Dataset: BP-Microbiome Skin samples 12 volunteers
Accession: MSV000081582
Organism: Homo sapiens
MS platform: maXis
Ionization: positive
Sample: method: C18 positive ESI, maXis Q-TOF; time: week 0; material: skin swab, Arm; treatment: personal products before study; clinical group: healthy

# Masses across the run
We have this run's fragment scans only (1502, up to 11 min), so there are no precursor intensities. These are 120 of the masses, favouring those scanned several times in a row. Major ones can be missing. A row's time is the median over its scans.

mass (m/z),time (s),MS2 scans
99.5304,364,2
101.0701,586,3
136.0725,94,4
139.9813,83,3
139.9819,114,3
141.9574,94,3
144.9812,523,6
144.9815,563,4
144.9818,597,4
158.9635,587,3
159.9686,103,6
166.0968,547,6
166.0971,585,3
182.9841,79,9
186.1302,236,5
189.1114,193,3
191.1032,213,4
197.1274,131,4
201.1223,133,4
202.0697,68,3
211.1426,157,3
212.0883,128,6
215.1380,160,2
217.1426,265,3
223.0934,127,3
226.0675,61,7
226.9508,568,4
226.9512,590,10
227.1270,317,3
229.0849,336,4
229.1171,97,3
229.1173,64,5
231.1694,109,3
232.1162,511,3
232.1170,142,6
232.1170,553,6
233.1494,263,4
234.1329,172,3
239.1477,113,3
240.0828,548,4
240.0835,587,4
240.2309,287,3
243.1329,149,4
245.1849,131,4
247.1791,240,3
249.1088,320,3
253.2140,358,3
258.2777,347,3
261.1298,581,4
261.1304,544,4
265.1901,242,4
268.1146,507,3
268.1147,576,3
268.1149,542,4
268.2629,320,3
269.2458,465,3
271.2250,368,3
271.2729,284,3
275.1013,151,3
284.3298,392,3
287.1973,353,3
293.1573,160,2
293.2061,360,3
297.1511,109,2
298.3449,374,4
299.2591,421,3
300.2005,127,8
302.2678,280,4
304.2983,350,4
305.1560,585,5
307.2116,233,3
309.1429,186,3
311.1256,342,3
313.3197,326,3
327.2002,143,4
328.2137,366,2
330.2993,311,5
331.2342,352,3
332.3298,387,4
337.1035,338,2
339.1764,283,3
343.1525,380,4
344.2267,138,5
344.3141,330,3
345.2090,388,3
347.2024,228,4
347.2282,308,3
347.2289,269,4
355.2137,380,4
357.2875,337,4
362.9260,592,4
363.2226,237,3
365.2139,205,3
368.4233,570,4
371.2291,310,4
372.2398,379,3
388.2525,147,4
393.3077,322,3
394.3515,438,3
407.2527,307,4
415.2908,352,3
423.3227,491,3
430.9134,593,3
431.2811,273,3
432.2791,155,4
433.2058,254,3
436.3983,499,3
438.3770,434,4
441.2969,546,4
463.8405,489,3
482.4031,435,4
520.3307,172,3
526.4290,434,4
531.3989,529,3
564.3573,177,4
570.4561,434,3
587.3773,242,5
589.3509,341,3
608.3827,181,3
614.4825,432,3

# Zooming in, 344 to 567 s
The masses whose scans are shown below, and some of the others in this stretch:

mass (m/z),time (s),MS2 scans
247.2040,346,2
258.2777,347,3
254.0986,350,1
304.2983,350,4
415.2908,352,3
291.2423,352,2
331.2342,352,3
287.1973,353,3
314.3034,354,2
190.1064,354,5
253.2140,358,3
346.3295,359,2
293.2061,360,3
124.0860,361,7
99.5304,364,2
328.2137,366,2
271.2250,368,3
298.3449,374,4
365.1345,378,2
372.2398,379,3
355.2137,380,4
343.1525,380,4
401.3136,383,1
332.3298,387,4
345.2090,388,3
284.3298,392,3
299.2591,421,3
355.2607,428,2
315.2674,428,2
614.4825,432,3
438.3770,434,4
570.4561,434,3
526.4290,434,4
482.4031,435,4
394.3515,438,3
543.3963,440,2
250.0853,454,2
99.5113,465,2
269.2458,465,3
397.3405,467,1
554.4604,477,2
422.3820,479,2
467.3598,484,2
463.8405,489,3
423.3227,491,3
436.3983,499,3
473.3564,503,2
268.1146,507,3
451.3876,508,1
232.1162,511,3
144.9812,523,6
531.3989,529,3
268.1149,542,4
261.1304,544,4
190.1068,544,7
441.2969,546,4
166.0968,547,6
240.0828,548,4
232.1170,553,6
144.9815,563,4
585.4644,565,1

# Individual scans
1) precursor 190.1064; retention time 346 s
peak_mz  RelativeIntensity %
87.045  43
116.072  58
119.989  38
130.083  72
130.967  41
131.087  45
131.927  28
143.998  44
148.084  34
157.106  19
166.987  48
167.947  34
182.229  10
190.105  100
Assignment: Best ion formula, uncertain: C8H16NO4+. This scan alone may not settle the call. Some main peaks are unassigned, so the spectrum may be mixed.

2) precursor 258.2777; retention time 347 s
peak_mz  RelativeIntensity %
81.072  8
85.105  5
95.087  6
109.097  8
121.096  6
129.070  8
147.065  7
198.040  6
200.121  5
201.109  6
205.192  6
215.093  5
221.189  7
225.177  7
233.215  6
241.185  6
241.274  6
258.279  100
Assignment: Best ion formula, uncertain: C16H36NO+. This scan alone may not settle the call.

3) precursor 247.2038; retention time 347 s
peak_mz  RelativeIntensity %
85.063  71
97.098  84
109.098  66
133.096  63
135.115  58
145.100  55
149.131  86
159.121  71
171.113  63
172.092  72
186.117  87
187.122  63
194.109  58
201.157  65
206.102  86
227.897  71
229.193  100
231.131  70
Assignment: Precursor loses H2O to 229.193.

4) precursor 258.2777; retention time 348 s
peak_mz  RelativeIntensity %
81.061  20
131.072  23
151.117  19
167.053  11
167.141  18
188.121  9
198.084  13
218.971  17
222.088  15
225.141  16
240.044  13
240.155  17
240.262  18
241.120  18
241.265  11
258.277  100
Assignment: Best ion formula, uncertain: C16H36NO+. This scan alone may not settle the call.

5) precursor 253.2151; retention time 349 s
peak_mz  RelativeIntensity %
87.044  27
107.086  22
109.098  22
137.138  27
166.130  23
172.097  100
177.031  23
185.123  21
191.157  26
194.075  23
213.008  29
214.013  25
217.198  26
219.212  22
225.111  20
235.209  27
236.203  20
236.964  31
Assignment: The ion is C16H29O2+. This scan alone may not settle the call. Some main peaks are unassigned, so the spectrum may be mixed.

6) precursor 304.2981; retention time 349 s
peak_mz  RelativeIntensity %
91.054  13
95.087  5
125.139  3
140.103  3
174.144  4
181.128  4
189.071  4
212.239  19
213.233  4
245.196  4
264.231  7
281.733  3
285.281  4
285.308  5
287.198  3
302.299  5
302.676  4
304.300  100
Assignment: Tentatively Benzododecinium, CCCCCCCCCCCC[N+](C)(C)Cc1ccccc1 or a related isomer (C21H38N, [M]+).

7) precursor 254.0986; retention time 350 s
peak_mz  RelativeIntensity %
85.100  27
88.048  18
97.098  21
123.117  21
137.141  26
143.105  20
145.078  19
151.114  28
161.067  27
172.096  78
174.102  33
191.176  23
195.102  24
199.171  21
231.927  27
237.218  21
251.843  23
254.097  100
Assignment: Unknown.

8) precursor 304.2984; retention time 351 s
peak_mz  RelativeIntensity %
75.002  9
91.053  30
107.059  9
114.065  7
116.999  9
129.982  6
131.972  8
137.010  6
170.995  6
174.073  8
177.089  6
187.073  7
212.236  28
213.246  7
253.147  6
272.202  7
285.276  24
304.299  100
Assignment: Tentatively Benzododecinium, CCCCCCCCCCCC[N+](C)(C)Cc1ccccc1 or a related isomer (C21H38N, [M]+).

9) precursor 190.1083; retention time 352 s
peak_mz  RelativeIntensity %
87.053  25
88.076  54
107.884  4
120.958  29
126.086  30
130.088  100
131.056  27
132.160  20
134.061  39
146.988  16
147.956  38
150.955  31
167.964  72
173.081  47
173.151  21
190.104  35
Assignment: Best ion formula, uncertain: C8H16NO4+. This scan alone may not settle the call. Some main peaks are unassigned, so the spectrum may be mixed.

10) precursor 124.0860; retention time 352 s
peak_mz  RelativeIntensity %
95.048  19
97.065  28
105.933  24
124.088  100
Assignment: Likely formula C6H9N3 ([M+H]+, ion C6H10N3+). This scan alone may not settle the call.
Ranked candidates for C6H9N3 [M+H]+:
benzene-1,3,5-triamine, Nc1cc(N)cc(N)c1, p=23%
benzene-1,2,4-triamine, Nc1ccc(N)c(N)c1, p=16%
1,2,3,4-tetrahydrocyclopenta[c]pyrazol-4-amine, NC1C=CC2=C1CNN2, p=4%
other, p=57%

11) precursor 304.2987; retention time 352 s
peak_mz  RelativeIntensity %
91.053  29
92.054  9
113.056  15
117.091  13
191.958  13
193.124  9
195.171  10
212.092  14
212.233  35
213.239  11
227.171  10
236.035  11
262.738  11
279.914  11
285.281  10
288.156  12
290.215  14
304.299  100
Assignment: Best ion formula, uncertain: C21H38N+.

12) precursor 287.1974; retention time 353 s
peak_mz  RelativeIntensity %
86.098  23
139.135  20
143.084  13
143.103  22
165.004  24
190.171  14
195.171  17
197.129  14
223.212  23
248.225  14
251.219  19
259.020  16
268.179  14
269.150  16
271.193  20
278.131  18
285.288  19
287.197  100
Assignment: Precursor loses HCl to 251.219. Fragments with one fitting formula: 86.098 C5H12N+. Often a marker: 86.098 (leucine or isoleucine immonium); isomers are possible.

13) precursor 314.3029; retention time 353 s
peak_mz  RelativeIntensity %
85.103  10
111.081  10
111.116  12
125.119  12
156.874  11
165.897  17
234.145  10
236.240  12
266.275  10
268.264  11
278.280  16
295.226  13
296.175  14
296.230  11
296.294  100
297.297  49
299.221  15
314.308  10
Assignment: Best ion formula, uncertain: C19H40NO2+.

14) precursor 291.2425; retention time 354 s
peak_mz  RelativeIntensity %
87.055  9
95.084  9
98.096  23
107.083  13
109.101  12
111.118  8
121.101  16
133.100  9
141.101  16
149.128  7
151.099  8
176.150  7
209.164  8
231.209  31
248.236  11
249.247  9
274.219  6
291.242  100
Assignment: Precursor loses HNCO to 248.236. Tentative formulas, best first: C18H31N2O+, score 0.78. The first would be C18H30N2O as [M+H]+. Assuming C18H31N2O+: peaks explained: 248.236 C17H30N+, 231.209 C17H27+, 209.164 C12H21N2O+, 141.101 C7H13N2O+, 133.100 C10H13+, 121.101 C9H13+, 109.101 C8H13+, 98.096 C6H12N+, 87.055 C3H7N2O+.

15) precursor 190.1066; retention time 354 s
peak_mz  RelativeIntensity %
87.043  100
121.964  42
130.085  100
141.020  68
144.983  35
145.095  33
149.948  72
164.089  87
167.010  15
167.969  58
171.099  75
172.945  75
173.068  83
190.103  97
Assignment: Precursor loses C2H4O2 to 130.085. Fragments with one fitting formula: 87.043 C4H7O2+.

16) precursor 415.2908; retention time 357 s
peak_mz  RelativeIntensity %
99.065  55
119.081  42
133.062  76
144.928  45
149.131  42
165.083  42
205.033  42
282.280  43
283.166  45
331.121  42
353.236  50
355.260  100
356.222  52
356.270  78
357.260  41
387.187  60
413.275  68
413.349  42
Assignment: Fragments with one fitting formula: 119.081 C4H11N2O2+.

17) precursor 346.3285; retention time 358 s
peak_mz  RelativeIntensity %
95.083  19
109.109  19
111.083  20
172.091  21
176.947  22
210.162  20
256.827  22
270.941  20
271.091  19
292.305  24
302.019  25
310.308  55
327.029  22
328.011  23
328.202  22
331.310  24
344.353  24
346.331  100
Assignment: Best ion formula, uncertain: C20H44NO3+. This scan alone may not settle the call. Some main peaks are unassigned, so the spectrum may be mixed.

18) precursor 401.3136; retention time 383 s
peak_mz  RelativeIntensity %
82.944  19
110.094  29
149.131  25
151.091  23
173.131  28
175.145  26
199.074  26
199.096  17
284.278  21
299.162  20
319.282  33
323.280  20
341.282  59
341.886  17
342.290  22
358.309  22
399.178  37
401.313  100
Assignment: Precursor loses HNCO to 358.309.

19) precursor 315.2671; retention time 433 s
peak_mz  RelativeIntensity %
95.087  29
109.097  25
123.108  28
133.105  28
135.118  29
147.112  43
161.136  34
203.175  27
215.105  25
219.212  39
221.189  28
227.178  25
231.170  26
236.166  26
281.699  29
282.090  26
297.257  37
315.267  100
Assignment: Best ion formula, uncertain: C22H35O+. This scan alone may not settle the call. Some main peaks are unassigned, so the spectrum may be mixed.

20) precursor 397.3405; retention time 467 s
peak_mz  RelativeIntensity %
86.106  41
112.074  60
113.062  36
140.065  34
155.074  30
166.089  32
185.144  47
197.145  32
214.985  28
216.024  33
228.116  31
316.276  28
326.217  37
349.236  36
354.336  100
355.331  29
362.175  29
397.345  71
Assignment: Precursor loses C2H2O to 355.331, HNCO to 354.336.

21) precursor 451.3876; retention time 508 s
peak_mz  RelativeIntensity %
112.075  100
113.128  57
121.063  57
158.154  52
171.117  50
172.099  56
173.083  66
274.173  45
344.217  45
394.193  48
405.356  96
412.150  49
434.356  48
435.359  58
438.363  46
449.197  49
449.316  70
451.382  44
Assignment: Fragments with one fitting formula: 171.117 C13H15+.

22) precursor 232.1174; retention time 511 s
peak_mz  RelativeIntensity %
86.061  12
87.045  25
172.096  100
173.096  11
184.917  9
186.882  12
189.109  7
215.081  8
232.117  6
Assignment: Likely formula C10H17NO5 ([M+H]+, ion C10H18NO5+).
Peak formulas, by exact mass:
86.061 C4H8NO+ loss of C6H10O4
87.045 C4H7O2+ loss of C6H11NO3
172.096 C8H14NO3+ loss of C2H4O2
232.117 precursor
Ranked candidates for C10H17NO5 [M+H]+:
2-[acetyl(2-acetyloxyethyl)amino]ethyl acetate, CC(=O)OCCN(CCOC(C)=O)C(C)=O, p=30%
other, p=70%

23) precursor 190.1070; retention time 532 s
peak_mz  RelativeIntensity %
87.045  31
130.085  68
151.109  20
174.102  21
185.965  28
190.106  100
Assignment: The ion is C8H16NO4+.
Peak formulas, by exact mass:
87.045 C4H7O2+ loss of C4H9NO2
130.085 C6H12NO2+ loss of C2H4O2
190.106 precursor

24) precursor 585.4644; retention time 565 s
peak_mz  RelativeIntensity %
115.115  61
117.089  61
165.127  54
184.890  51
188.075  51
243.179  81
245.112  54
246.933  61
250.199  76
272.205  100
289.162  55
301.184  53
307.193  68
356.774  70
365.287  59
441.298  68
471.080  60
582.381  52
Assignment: Best ion formula, uncertain: C32H66NaO7+. Another ion of the same compound would help confirm this. Some main peaks are unassigned, so the spectrum may be mixed.

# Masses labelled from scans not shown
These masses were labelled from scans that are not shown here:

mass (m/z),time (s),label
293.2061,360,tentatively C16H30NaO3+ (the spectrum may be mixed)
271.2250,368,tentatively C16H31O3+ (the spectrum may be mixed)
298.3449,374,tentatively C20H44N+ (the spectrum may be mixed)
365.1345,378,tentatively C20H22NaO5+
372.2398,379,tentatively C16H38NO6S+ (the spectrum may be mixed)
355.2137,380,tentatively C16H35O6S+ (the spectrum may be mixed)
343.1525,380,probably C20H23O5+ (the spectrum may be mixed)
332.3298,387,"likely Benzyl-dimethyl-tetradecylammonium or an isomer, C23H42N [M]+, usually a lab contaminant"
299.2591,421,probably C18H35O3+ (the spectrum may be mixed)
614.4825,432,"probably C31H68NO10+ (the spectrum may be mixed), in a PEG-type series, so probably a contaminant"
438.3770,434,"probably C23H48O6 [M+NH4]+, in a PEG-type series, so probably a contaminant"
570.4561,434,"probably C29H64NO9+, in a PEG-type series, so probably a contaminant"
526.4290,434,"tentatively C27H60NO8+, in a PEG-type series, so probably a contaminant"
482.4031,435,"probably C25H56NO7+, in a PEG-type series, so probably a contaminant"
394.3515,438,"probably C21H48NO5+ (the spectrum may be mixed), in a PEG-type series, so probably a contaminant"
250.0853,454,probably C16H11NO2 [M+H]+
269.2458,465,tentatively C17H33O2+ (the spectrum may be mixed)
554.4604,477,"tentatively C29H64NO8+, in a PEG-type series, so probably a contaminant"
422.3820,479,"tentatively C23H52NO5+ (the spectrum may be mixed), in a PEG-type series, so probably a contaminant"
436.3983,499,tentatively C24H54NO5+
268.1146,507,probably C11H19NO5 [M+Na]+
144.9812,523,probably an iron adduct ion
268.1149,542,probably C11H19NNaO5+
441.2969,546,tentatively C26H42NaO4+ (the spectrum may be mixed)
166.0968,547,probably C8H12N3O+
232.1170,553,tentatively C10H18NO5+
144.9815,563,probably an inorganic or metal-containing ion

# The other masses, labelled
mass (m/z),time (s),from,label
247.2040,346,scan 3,no label
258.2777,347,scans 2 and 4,tentatively C16H36NO+
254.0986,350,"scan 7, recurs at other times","no label (perhaps background, or a peak's tail)"
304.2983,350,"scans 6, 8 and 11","tentatively Benzododecinium or an isomer, C21H38N [M]+, usually a lab contaminant"
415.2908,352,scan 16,no label
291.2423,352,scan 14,no label
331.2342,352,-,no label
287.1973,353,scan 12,no label
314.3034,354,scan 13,tentatively C19H40NO2+
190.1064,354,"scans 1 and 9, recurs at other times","tentatively C8H16NO4+ (the spectrum may be mixed) (perhaps background, or a peak's tail)"
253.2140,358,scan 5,probably C16H29O2+ (the spectrum may be mixed)
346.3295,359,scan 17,tentatively C20H44NO3+ (the spectrum may be mixed)
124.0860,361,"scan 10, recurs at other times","probably C6H9N3 [M+H]+ (perhaps background, or a peak's tail)"
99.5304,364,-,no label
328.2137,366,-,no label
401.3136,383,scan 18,no label
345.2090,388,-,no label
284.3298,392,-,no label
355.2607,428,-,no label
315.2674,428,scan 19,tentatively C22H35O+ (the spectrum may be mixed)
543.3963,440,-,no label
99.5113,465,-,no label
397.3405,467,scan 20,no label
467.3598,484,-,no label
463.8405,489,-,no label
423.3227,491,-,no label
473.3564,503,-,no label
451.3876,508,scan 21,no label
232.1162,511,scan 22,probably C10H17NO5 [M+H]+
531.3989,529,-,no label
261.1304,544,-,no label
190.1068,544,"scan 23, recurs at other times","C8H16NO4+ (perhaps background, or a peak's tail)"
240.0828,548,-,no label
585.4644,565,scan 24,tentatively C32H66NaO7+ (the spectrum may be mixed)